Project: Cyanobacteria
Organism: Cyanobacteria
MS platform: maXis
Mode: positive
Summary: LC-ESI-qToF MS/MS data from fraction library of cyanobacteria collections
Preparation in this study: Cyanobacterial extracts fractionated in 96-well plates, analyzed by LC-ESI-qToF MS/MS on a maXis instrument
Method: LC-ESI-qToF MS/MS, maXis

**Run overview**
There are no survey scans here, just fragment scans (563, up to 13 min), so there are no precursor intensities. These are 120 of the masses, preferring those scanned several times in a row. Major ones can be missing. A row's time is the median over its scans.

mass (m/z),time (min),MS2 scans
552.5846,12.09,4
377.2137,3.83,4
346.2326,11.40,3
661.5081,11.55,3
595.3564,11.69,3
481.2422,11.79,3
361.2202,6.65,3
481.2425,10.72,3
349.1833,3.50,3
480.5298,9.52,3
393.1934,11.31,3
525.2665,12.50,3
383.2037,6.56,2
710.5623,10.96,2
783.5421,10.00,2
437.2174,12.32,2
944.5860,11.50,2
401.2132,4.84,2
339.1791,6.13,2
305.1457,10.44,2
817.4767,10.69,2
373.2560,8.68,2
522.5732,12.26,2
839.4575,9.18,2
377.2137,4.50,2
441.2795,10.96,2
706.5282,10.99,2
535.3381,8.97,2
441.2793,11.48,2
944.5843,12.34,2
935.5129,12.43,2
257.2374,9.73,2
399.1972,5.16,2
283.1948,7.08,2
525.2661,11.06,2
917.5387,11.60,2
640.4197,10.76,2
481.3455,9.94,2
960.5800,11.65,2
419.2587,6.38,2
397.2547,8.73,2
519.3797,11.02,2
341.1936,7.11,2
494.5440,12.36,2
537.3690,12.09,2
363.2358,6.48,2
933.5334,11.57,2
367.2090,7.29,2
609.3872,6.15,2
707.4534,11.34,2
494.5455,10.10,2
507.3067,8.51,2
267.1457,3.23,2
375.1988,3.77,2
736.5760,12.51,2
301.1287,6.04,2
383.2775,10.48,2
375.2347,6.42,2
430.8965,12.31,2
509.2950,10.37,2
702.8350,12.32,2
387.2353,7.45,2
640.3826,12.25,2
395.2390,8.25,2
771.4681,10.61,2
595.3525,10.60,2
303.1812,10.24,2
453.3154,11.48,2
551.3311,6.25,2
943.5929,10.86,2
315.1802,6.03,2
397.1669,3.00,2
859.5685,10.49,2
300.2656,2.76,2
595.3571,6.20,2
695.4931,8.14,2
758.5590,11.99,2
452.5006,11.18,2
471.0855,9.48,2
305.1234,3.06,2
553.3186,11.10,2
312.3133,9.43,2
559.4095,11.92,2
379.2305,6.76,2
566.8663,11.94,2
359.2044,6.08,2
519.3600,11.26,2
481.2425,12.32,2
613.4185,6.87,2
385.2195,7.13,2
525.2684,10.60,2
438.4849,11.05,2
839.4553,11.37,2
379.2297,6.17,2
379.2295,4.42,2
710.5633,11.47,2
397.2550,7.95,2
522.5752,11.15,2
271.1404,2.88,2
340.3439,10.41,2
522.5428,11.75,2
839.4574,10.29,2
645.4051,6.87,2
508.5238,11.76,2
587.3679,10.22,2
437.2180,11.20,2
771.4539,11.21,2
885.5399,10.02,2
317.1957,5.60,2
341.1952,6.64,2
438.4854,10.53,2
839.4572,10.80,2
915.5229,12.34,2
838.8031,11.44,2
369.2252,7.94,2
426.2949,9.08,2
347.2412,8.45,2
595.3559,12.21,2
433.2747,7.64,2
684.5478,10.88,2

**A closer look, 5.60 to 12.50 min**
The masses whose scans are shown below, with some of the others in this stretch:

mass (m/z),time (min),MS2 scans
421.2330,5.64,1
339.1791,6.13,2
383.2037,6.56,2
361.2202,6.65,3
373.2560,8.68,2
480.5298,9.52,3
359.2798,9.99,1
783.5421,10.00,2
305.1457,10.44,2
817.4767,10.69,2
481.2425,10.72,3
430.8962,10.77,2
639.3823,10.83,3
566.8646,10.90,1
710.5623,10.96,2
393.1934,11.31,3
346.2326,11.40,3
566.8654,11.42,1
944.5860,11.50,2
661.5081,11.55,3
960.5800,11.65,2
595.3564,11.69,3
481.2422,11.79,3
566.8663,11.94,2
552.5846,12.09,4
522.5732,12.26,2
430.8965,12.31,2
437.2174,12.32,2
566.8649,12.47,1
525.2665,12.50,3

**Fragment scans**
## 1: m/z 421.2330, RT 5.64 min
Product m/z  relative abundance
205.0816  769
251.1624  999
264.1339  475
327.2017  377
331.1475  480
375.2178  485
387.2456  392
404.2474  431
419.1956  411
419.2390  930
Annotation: Ion formula probably C18H39NaO7P+. A better scan would help confirm this.

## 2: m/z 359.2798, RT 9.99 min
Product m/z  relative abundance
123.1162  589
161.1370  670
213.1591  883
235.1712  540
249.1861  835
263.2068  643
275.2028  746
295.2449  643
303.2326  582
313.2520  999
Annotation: Ion formula probably C20H39O5+. The call may need more than this one scan.

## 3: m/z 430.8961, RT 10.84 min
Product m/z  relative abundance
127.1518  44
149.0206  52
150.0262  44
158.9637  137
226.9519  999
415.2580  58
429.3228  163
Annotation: Reads as inorganic or metal-containing ion. A better scan would help confirm this. (p = 0.75)

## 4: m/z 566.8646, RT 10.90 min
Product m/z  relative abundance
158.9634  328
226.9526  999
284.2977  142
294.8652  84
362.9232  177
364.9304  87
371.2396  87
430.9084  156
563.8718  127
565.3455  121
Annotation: Reads as inorganic or metal-containing ion. A better scan would help confirm this. (p = 0.59)

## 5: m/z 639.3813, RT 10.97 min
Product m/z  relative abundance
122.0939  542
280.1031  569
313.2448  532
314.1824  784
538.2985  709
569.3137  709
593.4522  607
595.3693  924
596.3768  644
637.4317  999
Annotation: Ion formula probably C36H56NaO8+. A better scan would help confirm this.

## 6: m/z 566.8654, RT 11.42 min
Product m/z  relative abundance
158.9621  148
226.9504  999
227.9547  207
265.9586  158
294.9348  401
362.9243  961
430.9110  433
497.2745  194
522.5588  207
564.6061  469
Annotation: Reads as inorganic or metal-containing ion. A better scan would help confirm this. (p = 0.52)

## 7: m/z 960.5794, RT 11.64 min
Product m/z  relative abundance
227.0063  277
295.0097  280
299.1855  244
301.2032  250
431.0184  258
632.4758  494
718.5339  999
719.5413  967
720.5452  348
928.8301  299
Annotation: Ion formula probably C49H88NO13P2+. Another ion of the same compound would help confirm this. (p = 0.55).
Peak assignments: 299.1855 = C16H27O5+

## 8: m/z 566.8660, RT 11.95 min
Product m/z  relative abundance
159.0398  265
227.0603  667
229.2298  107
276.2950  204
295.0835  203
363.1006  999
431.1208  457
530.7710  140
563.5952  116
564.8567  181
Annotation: Reads as inorganic or metal-containing ion. A better scan would help confirm this. (p = 0.50)

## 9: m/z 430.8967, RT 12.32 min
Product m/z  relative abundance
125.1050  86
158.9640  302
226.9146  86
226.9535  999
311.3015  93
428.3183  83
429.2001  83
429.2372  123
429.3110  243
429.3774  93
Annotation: Reads as inorganic or metal-containing ion. A better scan would help confirm this. (p = 0.75)

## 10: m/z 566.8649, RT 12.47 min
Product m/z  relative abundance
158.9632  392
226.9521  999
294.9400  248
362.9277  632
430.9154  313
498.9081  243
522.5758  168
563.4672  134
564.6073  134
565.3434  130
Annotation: Reads as inorganic or metal-containing ion. A better scan would help confirm this. (p = 0.68)

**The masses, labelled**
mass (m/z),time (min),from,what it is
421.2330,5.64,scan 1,tentatively C18H39NaO7P+
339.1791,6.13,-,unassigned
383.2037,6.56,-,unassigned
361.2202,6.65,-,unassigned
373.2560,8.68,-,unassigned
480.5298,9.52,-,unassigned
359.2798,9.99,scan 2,tentatively C20H39O5+
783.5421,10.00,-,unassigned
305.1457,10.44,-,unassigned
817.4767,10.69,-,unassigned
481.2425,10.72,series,"likely a PEG-type polymer or detergent, one of a series with steps of C2H4O"
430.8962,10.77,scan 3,probably an inorganic or metal-containing ion
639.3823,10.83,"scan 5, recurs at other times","tentatively C36H56NaO8+ (perhaps background, or a peak's tail)"
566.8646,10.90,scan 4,probably an inorganic or metal-containing ion
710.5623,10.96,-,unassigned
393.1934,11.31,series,"likely a PEG-type polymer or detergent, one of a series with steps of C2H4O"
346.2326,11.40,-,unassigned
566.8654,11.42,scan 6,probably an inorganic or metal-containing ion
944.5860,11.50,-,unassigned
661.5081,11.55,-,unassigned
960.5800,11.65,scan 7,tentatively C49H88NO13P2+
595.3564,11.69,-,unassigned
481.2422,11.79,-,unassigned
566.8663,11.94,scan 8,probably an inorganic or metal-containing ion
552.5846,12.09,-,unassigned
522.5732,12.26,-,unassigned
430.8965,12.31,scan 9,probably an inorganic or metal-containing ion
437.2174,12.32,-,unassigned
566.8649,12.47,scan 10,probably an inorganic or metal-containing ion
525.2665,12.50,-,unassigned